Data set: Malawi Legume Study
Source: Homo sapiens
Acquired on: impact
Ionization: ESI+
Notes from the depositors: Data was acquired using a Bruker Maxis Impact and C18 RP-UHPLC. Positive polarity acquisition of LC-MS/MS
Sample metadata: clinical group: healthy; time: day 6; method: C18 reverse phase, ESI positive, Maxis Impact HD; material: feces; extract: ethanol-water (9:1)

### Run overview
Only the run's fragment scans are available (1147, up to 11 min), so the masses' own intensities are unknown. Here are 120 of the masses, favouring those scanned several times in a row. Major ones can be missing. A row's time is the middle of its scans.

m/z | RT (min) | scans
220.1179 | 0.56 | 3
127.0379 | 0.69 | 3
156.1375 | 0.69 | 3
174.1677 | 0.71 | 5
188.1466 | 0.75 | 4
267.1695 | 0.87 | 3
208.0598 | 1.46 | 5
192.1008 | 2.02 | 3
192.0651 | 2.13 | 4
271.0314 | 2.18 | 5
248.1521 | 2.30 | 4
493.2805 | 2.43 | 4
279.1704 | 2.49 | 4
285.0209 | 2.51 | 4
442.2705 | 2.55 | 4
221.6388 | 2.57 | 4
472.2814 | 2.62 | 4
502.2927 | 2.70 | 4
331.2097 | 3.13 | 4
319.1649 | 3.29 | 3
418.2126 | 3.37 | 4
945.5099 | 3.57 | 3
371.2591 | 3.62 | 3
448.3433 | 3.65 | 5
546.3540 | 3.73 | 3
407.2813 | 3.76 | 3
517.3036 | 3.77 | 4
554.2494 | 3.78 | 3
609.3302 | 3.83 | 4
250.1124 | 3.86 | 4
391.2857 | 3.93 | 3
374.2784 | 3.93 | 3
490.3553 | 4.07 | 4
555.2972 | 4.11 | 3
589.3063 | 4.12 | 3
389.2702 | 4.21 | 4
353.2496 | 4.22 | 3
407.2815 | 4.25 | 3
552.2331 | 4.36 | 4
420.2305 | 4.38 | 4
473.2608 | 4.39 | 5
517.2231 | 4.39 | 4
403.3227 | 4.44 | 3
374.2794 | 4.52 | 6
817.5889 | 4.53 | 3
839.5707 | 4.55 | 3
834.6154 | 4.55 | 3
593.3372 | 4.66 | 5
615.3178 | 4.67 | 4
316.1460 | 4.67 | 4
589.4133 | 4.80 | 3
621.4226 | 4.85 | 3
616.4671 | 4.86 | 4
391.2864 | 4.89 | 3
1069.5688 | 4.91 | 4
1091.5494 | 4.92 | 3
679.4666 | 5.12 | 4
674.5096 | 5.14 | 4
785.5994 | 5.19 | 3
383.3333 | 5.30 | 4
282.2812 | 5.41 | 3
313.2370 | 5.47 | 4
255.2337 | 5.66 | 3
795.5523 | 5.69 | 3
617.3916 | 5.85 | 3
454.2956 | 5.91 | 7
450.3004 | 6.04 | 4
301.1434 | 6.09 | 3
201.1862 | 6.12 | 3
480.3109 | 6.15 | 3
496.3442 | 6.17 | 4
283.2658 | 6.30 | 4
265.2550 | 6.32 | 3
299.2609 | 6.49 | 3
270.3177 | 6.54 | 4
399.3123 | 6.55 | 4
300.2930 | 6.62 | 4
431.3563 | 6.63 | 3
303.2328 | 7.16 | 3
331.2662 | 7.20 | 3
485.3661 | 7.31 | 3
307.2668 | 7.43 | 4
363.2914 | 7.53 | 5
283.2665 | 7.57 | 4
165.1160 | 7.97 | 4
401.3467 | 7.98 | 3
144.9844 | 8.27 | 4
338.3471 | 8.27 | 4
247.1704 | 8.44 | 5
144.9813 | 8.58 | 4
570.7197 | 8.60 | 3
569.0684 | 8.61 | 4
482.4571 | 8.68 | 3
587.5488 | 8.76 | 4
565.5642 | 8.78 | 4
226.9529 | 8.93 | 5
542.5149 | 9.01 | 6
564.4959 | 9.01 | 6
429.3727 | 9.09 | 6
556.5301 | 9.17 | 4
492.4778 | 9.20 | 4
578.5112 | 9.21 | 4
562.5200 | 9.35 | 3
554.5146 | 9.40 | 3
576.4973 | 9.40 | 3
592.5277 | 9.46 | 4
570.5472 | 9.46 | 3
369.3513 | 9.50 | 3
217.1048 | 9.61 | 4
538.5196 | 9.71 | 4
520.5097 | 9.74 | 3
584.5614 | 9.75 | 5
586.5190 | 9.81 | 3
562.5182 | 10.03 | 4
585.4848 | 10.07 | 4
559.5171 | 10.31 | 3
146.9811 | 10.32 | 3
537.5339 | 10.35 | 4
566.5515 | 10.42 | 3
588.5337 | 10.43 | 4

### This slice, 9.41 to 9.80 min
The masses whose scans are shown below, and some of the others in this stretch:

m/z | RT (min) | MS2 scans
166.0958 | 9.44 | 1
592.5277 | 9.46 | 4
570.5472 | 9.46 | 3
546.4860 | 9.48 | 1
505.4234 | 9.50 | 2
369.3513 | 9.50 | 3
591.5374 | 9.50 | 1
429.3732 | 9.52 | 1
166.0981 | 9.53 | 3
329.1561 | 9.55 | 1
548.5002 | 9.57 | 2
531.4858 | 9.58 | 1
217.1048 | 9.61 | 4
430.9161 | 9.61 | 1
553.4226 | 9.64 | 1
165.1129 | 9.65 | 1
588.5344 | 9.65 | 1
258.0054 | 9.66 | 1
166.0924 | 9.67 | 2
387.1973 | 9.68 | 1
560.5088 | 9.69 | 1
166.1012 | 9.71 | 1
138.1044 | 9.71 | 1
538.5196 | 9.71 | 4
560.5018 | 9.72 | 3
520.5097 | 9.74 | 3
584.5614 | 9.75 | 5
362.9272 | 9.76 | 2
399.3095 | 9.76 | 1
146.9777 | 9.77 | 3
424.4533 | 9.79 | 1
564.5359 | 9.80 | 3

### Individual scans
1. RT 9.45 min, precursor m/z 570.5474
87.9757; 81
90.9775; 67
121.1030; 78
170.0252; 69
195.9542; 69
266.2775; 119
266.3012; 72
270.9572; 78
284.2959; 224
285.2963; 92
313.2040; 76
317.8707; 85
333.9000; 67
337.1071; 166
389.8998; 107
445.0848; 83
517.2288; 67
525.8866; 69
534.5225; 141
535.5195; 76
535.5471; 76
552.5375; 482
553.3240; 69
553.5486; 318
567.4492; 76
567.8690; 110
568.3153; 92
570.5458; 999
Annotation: Ion formula probably C35H72NO4+.

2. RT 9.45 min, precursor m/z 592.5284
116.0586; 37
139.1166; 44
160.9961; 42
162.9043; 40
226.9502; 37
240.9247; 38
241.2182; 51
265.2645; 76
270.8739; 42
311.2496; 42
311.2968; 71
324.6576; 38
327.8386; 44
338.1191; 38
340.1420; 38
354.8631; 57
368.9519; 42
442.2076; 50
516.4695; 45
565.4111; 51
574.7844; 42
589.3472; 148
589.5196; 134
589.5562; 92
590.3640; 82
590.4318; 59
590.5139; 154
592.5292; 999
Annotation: Ion formula probably C37H70NO4+. This scan alone may not settle the call.

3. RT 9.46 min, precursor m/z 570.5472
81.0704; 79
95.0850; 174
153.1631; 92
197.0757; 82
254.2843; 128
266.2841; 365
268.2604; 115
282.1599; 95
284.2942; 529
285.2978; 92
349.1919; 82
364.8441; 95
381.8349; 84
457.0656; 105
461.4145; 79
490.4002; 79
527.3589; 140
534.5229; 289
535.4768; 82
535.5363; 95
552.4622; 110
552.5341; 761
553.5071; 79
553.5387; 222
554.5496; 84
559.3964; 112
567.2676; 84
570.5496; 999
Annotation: Likely the lipid Cer 35:0;O3 (C35H71NO4, [M+H]+).
Assigned peaks: 570.5496 C35H72NO4+ (precursor); 552.5341 C35H70NO3+ (loss of H2O); 534.5229 C35H68NO2+ (loss of 2 H2O); 284.2942 C18H38NO+; 266.2841 C18H36N+; 254.2843 C17H36N+; 153.1631 C11H21+; 95.0850 C7H11+; 81.0704 C6H9+

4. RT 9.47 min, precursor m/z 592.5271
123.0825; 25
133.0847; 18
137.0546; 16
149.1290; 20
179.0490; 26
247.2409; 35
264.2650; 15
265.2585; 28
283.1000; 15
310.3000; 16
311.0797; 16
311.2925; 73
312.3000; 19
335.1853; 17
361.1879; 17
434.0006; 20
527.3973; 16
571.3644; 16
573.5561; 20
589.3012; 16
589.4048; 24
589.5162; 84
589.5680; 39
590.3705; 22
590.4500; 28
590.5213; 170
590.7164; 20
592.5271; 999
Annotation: Appears at about the same time as scan 3, and the two masses fit one molecule, C35H71NO4, as [M+H]+ there and [M+Na]+ here. Going by this scan only: Ion formula probably C37H70NO4+. This scan alone may not settle the call.

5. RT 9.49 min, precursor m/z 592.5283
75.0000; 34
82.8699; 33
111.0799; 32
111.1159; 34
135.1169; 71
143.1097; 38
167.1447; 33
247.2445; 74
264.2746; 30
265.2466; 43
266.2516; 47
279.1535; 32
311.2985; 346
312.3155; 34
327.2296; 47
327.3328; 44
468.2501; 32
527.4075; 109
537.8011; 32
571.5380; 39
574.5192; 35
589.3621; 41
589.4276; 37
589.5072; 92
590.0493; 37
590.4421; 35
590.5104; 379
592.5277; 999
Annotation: Comes out with scan 3, and the two masses fit one molecule, C35H71NO4, as [M+H]+ there and [M+Na]+ here. Going by this scan only: Ion formula probably C37H70NO4+. This scan alone may not settle the call.

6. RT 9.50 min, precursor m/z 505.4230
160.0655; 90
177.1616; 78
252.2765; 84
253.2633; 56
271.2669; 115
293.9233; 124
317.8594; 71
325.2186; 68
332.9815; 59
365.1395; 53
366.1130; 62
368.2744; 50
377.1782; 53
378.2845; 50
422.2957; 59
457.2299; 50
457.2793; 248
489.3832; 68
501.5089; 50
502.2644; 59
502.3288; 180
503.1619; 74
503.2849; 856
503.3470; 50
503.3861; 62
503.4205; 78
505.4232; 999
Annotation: Composition C30H58NaO4+; not identified further. Another ion of the same compound would help confirm this.

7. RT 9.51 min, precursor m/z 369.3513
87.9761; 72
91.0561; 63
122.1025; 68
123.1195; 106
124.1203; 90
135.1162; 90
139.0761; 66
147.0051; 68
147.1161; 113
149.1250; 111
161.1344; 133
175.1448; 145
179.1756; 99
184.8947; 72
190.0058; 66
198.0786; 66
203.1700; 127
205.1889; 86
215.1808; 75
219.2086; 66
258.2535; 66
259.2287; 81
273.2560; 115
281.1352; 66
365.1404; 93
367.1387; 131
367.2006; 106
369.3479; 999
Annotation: Composition C27H45+; not identified further. This scan alone may not settle the call.

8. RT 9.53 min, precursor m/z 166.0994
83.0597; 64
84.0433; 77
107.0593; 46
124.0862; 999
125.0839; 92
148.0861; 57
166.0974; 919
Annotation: Likely formula C8H11N3O ([M+H]+, ion C8H12N3O+).
Assigned peaks: 166.0974 C8H12N3O+ (precursor); 148.0861 C8H10N3+ (loss of H2O); 124.0862 C6H10N3+ (loss of C2H2O); 107.0593 C6H7N2+ (loss of C2H5NO); 84.0433 C4H6NO+ (loss of C4H6N2); 83.0597 C4H7N2+ (loss of C4H5NO)
Candidates for C8H11N3O [M+H]+, with the chance of each: N-(2,5-dimethylpyrimidin-4-yl)acetamide, CC(=O)Nc1nc(C)ncc1C (in silico): 0.09; CC(=O)Nc1cnc(C)nc1C (in silico): 0.04; CC(=O)Nc1nc(C)cnc1C (in silico): 0.04; other: 0.83

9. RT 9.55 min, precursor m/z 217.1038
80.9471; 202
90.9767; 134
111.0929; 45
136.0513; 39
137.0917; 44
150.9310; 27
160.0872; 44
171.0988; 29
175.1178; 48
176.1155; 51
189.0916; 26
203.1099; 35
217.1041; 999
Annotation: Likely inorganic or metal-containing ion. This scan alone may not settle the call.

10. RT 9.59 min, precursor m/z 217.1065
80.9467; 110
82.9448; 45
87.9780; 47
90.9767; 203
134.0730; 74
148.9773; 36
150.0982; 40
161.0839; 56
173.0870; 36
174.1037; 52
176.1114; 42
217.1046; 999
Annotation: Likely inorganic or metal-containing ion. This scan alone may not settle the call.

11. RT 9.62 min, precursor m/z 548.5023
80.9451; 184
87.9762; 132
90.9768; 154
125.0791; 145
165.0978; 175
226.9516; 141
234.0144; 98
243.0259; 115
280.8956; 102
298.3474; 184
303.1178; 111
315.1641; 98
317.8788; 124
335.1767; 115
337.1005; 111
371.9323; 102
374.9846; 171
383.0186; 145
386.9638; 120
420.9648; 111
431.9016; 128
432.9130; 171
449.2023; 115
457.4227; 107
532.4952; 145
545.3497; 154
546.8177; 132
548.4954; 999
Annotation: Ion formula probably C33H67NNaO3+. Another ion of the same compound would help confirm this. Much of the strong signal is not assigned to this ion.

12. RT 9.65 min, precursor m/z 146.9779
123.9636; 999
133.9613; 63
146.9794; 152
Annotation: Likely inorganic or metal-containing ion.

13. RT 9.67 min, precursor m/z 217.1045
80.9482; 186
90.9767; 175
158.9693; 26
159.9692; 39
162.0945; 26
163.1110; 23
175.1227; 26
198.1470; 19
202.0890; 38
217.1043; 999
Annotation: Likely inorganic or metal-containing ion. This scan alone may not settle the call.

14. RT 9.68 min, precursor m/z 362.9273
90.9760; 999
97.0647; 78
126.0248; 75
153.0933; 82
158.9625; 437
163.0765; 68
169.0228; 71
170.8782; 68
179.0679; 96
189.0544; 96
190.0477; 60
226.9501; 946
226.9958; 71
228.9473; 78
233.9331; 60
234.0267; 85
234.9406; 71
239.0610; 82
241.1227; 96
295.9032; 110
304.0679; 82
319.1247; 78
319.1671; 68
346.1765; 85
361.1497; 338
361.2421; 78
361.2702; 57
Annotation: Likely salt cluster ion. This scan alone may not settle the call.

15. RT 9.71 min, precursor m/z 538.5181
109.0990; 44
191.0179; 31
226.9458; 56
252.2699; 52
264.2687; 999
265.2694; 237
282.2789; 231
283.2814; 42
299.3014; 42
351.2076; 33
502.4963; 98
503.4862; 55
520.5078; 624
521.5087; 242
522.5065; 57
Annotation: C34H67NO3, [M+H]+: Cer 18:1;O2/16:0 or an isomer (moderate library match). Double-bond positions are not determined. (ceramide).
Assigned peaks: 520.5078 C34H66NO2+ (loss of H2O); 502.4963 C34H64NO+ (loss of 2 H2O); 282.2789 C18H36NO+; 264.2687 C18H34N+; 252.2699 C17H34N+

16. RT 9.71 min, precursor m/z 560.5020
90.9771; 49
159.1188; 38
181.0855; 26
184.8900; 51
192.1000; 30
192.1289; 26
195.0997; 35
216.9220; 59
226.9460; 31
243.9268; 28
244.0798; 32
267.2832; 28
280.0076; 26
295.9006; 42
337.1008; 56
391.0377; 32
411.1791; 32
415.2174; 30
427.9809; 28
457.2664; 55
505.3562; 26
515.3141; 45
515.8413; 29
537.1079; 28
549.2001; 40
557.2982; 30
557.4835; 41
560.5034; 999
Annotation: Appears at about the same time as scan 15, and together they fit one molecule, C34H67NO3, as [M+H]+ there and [M+Na]+ here. From this scan alone: Ion formula probably C36H66NO3+. This scan alone may not settle the call.

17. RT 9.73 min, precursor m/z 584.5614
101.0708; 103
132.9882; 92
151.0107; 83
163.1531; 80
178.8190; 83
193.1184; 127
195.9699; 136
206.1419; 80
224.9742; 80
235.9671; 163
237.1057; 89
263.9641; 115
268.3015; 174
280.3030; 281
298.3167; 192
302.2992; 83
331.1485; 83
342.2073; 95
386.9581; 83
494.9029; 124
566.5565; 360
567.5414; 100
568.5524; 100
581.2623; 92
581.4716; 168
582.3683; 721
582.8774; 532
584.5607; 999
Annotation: Composition C36H74NO4+; not identified further. This scan alone may not settle the call.

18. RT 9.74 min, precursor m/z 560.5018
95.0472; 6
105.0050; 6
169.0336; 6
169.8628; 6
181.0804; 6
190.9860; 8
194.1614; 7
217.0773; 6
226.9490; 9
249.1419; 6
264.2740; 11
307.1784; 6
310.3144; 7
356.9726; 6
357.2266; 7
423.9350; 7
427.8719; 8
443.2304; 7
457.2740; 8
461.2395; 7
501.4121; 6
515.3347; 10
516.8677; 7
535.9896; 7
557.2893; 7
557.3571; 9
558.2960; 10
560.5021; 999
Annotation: Appears at about the same time as scan 15, and together they fit one molecule, C34H67NO3, as [M+H]+ there and [M+Na]+ here. Going by this scan only: Ion formula probably C36H66NO3+. This scan alone may not settle the call.

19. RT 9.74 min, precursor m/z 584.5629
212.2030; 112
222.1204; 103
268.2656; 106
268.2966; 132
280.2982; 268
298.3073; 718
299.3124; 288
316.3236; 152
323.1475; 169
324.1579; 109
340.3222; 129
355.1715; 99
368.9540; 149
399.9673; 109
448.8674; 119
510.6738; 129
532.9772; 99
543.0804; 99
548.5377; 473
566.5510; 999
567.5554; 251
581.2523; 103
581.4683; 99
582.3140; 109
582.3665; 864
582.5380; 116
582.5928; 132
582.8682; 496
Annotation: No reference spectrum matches. No formula scored well. Mass differences fit H2O to 566.5510, 2 H2O to 548.5377.

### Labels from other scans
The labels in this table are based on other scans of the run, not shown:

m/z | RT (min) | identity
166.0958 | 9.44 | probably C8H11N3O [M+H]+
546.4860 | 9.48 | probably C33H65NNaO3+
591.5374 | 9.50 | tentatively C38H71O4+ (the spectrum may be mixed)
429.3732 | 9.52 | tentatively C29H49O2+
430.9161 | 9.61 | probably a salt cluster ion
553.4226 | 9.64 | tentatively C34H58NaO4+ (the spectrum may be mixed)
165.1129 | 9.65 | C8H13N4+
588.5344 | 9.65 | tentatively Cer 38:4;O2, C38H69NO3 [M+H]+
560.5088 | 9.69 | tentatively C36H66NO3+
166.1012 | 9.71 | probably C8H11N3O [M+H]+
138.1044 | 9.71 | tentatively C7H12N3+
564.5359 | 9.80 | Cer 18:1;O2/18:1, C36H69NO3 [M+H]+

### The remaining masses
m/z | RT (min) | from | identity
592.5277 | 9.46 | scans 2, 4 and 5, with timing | tentatively C37H70NO4+, though it may just be [M+Na]+ of the molecule that gives 570.5472 (likely Cer 35:0;O3)
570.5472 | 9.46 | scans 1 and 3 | likely Cer 35:0;O3, C35H71NO4 [M+H]+
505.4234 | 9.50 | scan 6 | probably C30H58NaO4+
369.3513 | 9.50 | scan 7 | probably C27H45+
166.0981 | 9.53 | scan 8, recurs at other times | probably C8H11N3O [M+H]+ (perhaps background, or a peak's tail)
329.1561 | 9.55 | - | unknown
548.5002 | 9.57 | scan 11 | tentatively C33H67NNaO3+ (the spectrum may be mixed)
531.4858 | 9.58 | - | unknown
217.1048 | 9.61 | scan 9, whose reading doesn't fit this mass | unknown
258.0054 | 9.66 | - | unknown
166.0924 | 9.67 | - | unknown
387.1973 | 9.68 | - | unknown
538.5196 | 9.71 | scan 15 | tentatively Cer 18:1;O2/16:0 or an isomer, C34H67NO3 [M+H]+
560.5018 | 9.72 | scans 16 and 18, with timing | tentatively C36H66NO3+, though it may just be [M+Na]+ of the molecule that gives 538.5196 (tentatively Cer 18:1;O2/16:0 or an isomer)
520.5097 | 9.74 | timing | probably [M+H-H2O]+ of the molecule that gives 538.5196 (tentatively Cer 18:1;O2/16:0 or an isomer)
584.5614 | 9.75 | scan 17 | probably C36H74NO4+
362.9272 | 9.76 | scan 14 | probably a salt cluster ion
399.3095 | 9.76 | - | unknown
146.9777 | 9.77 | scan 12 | probably an inorganic or metal-containing ion
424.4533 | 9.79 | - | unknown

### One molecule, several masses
- At 9.71 min, 2 masses probably come from one molecule, tentatively Cer 18:1;O2/16:0 or an isomer (C34H67NO3): 538.5196 [M+H]+ and 520.5097 [M+H-H2O]+.